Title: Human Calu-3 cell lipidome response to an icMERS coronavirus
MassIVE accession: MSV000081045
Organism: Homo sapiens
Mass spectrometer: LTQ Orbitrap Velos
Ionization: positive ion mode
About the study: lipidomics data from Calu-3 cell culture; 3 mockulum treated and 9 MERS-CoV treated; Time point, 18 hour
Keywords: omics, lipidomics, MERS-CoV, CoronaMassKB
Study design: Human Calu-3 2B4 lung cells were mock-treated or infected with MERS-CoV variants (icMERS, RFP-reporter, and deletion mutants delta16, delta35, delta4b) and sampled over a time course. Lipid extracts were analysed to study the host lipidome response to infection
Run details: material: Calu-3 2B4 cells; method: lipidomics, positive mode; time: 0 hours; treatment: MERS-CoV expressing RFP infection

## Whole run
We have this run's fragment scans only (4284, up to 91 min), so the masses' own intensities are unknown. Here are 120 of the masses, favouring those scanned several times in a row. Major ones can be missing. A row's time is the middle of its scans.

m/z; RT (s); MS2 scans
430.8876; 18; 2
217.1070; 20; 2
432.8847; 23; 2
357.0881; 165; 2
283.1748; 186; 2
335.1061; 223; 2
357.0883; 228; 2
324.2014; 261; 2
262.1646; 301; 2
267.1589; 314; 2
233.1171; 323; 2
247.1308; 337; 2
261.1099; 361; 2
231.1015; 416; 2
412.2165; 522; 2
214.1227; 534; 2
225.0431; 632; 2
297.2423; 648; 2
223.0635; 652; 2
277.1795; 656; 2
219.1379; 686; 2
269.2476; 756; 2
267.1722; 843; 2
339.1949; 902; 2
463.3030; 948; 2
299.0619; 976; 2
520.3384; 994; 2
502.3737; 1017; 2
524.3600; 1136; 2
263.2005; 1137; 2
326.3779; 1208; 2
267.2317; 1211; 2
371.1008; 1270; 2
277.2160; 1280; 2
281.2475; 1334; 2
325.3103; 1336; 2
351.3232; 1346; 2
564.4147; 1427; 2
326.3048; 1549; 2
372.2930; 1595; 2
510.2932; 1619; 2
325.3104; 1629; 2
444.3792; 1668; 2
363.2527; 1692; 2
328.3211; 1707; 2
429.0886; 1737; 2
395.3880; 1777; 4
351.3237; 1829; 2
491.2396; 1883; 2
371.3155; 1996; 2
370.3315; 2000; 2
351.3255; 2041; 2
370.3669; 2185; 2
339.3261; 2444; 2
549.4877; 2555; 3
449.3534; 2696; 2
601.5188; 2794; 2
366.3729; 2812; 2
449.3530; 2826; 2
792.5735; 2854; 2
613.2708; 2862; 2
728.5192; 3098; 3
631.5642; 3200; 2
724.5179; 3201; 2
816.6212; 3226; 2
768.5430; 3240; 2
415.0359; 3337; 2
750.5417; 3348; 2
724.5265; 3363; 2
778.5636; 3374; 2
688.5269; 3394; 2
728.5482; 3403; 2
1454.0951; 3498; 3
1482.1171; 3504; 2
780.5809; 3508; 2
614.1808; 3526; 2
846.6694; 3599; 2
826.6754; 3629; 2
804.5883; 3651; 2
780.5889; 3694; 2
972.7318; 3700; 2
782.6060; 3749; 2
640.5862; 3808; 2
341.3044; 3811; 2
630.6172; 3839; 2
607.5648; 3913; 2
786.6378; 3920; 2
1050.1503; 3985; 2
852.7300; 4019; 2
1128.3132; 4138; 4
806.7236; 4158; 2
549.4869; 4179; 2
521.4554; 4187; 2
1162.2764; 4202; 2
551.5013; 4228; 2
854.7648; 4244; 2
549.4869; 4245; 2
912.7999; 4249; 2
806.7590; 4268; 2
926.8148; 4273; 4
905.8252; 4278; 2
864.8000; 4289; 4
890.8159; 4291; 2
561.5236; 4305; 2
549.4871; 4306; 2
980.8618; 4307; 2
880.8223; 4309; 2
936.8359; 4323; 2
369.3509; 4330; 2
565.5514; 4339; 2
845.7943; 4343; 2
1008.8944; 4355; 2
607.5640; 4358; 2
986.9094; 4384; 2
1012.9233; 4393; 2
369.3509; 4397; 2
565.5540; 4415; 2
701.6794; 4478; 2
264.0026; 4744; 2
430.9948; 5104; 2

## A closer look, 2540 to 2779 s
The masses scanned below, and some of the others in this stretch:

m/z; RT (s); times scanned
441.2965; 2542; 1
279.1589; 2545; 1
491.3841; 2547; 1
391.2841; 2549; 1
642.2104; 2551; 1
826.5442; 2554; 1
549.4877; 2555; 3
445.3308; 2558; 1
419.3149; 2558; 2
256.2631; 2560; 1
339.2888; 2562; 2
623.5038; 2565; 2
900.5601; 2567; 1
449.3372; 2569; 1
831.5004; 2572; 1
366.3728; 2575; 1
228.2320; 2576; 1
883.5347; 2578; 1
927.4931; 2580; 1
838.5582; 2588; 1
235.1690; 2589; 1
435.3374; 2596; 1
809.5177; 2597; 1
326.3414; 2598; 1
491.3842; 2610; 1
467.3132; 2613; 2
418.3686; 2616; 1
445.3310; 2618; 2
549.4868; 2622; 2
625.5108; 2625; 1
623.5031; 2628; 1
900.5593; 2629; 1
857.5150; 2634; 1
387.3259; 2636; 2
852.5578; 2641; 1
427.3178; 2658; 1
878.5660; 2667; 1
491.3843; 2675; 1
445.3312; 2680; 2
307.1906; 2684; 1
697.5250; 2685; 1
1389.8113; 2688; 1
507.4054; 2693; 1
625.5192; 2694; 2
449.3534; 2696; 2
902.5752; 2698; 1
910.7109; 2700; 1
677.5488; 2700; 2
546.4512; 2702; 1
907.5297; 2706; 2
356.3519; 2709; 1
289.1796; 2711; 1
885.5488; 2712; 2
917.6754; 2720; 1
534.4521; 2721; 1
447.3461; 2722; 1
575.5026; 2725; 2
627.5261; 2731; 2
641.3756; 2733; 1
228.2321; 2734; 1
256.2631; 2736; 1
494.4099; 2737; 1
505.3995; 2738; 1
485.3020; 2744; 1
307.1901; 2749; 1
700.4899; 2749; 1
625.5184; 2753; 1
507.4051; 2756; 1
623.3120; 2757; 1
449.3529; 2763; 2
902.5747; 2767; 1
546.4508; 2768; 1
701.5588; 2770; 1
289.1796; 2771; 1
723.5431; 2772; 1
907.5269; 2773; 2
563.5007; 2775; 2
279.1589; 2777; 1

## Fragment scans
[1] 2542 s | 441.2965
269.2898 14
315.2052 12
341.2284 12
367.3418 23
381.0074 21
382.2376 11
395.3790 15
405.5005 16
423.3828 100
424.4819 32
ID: Tentative composition C26H42NaO4+. This scan alone may not settle the call.

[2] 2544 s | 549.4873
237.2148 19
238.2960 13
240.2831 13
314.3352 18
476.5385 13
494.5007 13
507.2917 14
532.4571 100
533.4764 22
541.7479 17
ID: Composition C35H65O4+; not identified further. This scan alone may not settle the call. Some main peaks are unassigned, so the spectrum may be mixed.

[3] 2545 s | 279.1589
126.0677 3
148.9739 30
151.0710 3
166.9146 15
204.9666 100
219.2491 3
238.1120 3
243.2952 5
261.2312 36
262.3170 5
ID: Tentative composition C16H23O4+. Some main peaks are unassigned, so the spectrum may be mixed.

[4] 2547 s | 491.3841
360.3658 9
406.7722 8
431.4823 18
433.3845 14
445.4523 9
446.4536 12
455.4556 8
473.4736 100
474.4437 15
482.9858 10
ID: Tentative composition C29H51N2O4+. This scan alone may not settle the call. Some main peaks are unassigned, so the spectrum may be mixed.

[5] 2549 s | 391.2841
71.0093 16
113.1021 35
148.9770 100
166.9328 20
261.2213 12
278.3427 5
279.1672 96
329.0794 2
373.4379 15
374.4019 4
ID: Tentative composition C24H39O4+. This scan alone may not settle the call. Some main peaks are unassigned, so the spectrum may be mixed.

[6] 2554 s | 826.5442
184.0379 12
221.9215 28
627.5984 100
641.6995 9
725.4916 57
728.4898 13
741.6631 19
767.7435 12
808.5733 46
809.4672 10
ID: Tentative composition C41H81NO13P+. Another ion of the same compound would help confirm this.

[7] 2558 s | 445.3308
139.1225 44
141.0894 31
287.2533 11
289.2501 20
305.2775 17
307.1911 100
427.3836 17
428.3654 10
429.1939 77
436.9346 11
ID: Tentative composition C28H45O4+. Some main peaks are unassigned, so the spectrum may be mixed.

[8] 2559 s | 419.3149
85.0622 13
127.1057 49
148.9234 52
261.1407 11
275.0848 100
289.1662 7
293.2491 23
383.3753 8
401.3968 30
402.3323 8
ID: Composition C26H43O4+; not identified further. This scan alone may not settle the call. Some main peaks are unassigned, so the spectrum may be mixed.

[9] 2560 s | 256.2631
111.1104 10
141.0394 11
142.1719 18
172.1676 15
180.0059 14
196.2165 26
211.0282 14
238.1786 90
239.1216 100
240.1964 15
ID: Tentative composition C16H34NO+.

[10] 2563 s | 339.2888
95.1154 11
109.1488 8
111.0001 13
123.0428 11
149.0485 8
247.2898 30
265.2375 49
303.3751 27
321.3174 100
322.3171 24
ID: Composition C21H39O3+; not identified further. This scan alone may not settle the call. Some main peaks are unassigned, so the spectrum may be mixed.

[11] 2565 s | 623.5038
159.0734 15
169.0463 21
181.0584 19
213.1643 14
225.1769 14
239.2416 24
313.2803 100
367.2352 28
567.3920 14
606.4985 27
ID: Composition C41H67O4+; not identified further. This scan alone may not settle the call. Some main peaks are unassigned, so the spectrum may be mixed.

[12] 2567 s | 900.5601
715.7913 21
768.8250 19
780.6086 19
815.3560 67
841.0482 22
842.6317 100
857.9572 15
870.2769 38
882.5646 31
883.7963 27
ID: Tentative composition C47H83NO13P+. Another ion of the same compound would help confirm this. Some main peaks are unassigned, so the spectrum may be mixed.

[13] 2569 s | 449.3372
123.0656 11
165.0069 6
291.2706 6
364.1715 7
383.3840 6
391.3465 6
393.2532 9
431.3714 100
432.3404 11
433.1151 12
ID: Tentative composition C26H45N2O4+. This scan alone may not settle the call. Some main peaks are unassigned, so the spectrum may be mixed.

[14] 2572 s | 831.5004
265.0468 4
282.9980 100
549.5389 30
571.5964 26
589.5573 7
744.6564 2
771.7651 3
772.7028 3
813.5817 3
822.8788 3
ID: Lipid PI 32:1 (C41H77O13P, [M+Na]+); chains and positions are not fixed. This scan alone may not settle the call. (p = 0.90).
Assigned peaks:
  589.5573: C39H73O3+

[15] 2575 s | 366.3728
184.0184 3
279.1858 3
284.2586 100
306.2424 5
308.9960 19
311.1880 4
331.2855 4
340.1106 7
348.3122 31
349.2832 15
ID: Composition C24H48NO+; not identified further. This scan alone may not settle the call.

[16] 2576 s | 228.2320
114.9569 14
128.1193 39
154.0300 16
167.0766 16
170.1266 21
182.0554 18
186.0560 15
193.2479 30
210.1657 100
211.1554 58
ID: Formula: undetermined. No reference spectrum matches.

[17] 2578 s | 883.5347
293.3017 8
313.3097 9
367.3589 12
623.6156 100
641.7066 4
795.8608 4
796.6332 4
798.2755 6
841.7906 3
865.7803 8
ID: Tentative composition C47H80O13P+. This scan alone may not settle the call.

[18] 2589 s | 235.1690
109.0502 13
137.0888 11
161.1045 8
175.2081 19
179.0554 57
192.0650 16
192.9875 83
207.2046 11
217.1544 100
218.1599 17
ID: Tentative composition C15H23O2+. Some main peaks are unassigned, so the spectrum may be mixed.

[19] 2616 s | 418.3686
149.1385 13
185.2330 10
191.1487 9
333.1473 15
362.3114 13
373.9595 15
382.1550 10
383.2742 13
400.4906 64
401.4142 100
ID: Tentative composition C27H48NO2+. This scan alone may not settle the call.

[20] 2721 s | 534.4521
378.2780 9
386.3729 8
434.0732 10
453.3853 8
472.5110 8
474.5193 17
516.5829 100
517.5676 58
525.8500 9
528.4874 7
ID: Tentative composition C33H60NO4+. This scan alone may not settle the call. Some main peaks are unassigned, so the spectrum may be mixed.

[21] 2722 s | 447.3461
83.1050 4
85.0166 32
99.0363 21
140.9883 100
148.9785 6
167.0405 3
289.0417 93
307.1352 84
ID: Tentative composition C28H47O4+. This scan alone may not settle the call. Some main peaks are unassigned, so the spectrum may be mixed.

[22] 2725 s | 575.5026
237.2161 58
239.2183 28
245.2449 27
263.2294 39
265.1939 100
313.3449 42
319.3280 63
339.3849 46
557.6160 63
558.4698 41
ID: Tentative composition C37H67O4+.

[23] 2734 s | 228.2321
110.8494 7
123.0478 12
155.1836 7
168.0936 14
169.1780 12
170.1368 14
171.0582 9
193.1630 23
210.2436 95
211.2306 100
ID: Tentative composition C14H30NO+. Some main peaks are unassigned, so the spectrum may be mixed.

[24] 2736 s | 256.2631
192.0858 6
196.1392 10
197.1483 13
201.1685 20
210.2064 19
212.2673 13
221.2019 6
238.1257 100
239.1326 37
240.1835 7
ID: Tentative composition C16H34NO+.

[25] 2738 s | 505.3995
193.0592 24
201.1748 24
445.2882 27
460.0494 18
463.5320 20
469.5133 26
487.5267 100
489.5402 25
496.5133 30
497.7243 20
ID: Tentative composition C30H53N2O4+. This scan alone may not settle the call. Some main peaks are unassigned, so the spectrum may be mixed.

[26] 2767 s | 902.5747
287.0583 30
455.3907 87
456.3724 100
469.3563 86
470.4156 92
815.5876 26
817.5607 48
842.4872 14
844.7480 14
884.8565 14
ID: Tentative composition C47H85NO13P+.

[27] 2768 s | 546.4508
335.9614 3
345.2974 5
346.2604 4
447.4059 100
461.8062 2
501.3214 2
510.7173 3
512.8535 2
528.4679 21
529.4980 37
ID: Tentative composition C34H60NO4+. This scan alone may not settle the call. (p = 0.78).
Assigned peaks:
  447.4059: C29H53NO2+•

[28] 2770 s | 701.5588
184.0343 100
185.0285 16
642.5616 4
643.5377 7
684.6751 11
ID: Tentative composition C39H78N2O6P+. This scan alone may not settle the call. Some main peaks are unassigned, so the spectrum may be mixed.

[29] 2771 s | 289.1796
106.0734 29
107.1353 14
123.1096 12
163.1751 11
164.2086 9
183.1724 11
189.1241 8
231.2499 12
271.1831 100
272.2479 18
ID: Tentative composition C18H25O3+. This scan alone may not settle the call. Some main peaks are unassigned, so the spectrum may be mixed.

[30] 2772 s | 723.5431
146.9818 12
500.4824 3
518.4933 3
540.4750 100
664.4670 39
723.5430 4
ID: Tentatively the lipid SM 34:2;O2 (C39H77N2O6P, [M+Na]+). (p = 0.55).
Assigned peaks:
  146.9818: C2H5NaO4P+
  540.4750: C34H63NNaO2+
  664.4670: C36H68NNaO6P+
  723.5430: precursor

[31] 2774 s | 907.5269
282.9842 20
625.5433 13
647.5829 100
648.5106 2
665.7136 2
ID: Composition C47H81NaO13P+; not identified further. This scan alone may not settle the call.

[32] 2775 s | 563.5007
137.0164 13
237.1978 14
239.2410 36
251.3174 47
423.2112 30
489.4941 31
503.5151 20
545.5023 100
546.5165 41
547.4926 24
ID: Composition C36H67O4+; not identified further. This scan alone may not settle the call.

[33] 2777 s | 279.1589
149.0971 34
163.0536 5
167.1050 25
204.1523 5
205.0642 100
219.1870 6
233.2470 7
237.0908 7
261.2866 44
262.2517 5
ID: Tentative composition C16H23O4+. Some main peaks are unassigned, so the spectrum may be mixed.

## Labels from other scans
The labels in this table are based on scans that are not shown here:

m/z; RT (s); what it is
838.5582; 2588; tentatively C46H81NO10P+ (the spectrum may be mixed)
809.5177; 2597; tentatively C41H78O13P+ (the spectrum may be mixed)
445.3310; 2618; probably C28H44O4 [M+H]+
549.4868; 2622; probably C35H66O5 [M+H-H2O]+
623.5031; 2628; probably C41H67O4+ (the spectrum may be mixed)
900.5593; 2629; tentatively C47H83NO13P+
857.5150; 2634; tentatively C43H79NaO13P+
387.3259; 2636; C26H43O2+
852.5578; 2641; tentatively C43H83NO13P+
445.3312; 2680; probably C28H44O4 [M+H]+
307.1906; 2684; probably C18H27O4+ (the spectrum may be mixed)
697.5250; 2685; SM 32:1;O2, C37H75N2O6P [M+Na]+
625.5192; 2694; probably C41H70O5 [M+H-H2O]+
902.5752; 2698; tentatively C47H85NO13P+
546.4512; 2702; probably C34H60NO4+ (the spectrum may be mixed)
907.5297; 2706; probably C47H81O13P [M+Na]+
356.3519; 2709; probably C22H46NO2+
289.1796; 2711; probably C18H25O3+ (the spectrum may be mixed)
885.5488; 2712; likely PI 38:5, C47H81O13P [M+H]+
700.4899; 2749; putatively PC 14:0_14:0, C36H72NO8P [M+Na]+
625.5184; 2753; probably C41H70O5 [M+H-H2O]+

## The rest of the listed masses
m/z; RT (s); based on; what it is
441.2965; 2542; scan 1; tentatively C26H42NaO4+
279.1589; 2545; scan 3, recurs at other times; tentatively C16H23O4+ (the spectrum may be mixed) (perhaps background, or a peak's tail)
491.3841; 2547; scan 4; tentatively C29H51N2O4+ (the spectrum may be mixed)
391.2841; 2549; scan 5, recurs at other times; tentatively C24H39O4+ (the spectrum may be mixed) (perhaps background, or a peak's tail)
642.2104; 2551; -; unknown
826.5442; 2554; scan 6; tentatively C41H81NO13P+
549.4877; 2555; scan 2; probably C35H65O4+ (the spectrum may be mixed)
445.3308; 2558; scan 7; tentatively C28H45O4+ (the spectrum may be mixed)
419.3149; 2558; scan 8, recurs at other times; probably C26H43O4+ (the spectrum may be mixed) (perhaps background, or a peak's tail)
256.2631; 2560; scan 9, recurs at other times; tentatively C16H34NO+ (perhaps background, or a peak's tail)
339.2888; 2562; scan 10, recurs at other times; probably C21H39O3+ (the spectrum may be mixed) (perhaps background, or a peak's tail)
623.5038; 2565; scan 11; probably C41H67O4+ (the spectrum may be mixed)
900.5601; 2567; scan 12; tentatively C47H83NO13P+ (the spectrum may be mixed)
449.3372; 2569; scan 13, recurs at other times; tentatively C26H45N2O4+ (the spectrum may be mixed) (perhaps background, or a peak's tail)
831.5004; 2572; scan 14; likely PI 32:1, C41H77O13P [M+Na]+
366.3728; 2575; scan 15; probably C24H48NO+
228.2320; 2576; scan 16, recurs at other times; unknown (perhaps background, or a peak's tail)
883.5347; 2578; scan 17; tentatively C47H80O13P+
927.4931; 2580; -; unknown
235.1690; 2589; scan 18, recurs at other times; tentatively C15H23O2+ (the spectrum may be mixed) (perhaps background, or a peak's tail)
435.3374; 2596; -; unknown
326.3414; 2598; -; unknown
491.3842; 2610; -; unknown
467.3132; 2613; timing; probably [M+Na]+ of the molecule that gives 445.3310 (C28H44O4)
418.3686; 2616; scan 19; tentatively C27H48NO2+
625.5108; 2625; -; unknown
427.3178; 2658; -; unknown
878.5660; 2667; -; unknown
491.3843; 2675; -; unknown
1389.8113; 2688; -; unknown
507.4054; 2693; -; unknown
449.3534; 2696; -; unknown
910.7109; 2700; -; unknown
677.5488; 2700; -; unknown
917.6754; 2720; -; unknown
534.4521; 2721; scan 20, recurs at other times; tentatively C33H60NO4+ (the spectrum may be mixed) (perhaps background, or a peak's tail)
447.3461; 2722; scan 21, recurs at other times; tentatively C28H47O4+ (the spectrum may be mixed) (perhaps background, or a peak's tail)
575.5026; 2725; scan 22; tentatively C37H67O4+
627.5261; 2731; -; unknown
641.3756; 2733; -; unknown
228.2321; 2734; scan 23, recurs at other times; tentatively C14H30NO+ (the spectrum may be mixed) (perhaps background, or a peak's tail)
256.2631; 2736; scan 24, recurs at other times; tentatively C16H34NO+ (perhaps background, or a peak's tail)
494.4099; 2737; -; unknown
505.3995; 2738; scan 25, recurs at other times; tentatively C30H53N2O4+ (the spectrum may be mixed) (perhaps background, or a peak's tail)
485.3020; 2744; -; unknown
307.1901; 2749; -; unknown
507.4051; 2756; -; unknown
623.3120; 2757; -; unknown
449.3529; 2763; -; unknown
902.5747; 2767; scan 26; tentatively C47H85NO13P+
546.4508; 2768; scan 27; tentatively C34H60NO4+
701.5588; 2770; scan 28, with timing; probably [M+H]+ of the molecule that gives 723.5431 (tentatively SM 34:2;O2)
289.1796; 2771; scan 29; tentatively C18H25O3+ (the spectrum may be mixed)
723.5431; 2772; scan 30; tentatively SM 34:2;O2, C39H77N2O6P [M+Na]+
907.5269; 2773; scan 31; probably C47H81NaO13P+
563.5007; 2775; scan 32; probably C36H67O4+
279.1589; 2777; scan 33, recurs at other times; tentatively C16H23O4+ (the spectrum may be mixed) (perhaps background, or a peak's tail)

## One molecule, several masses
- At 2618 s, 2 masses probably come from one molecule, C28H44O4: 445.3310 [M+H]+ and 467.3132 [M+Na]+.
- At 2772 s, 2 masses probably come from one molecule, tentatively SM 34:2;O2 (C39H77N2O6P): 723.5431 [M+Na]+ and 701.5588 [M+H]+.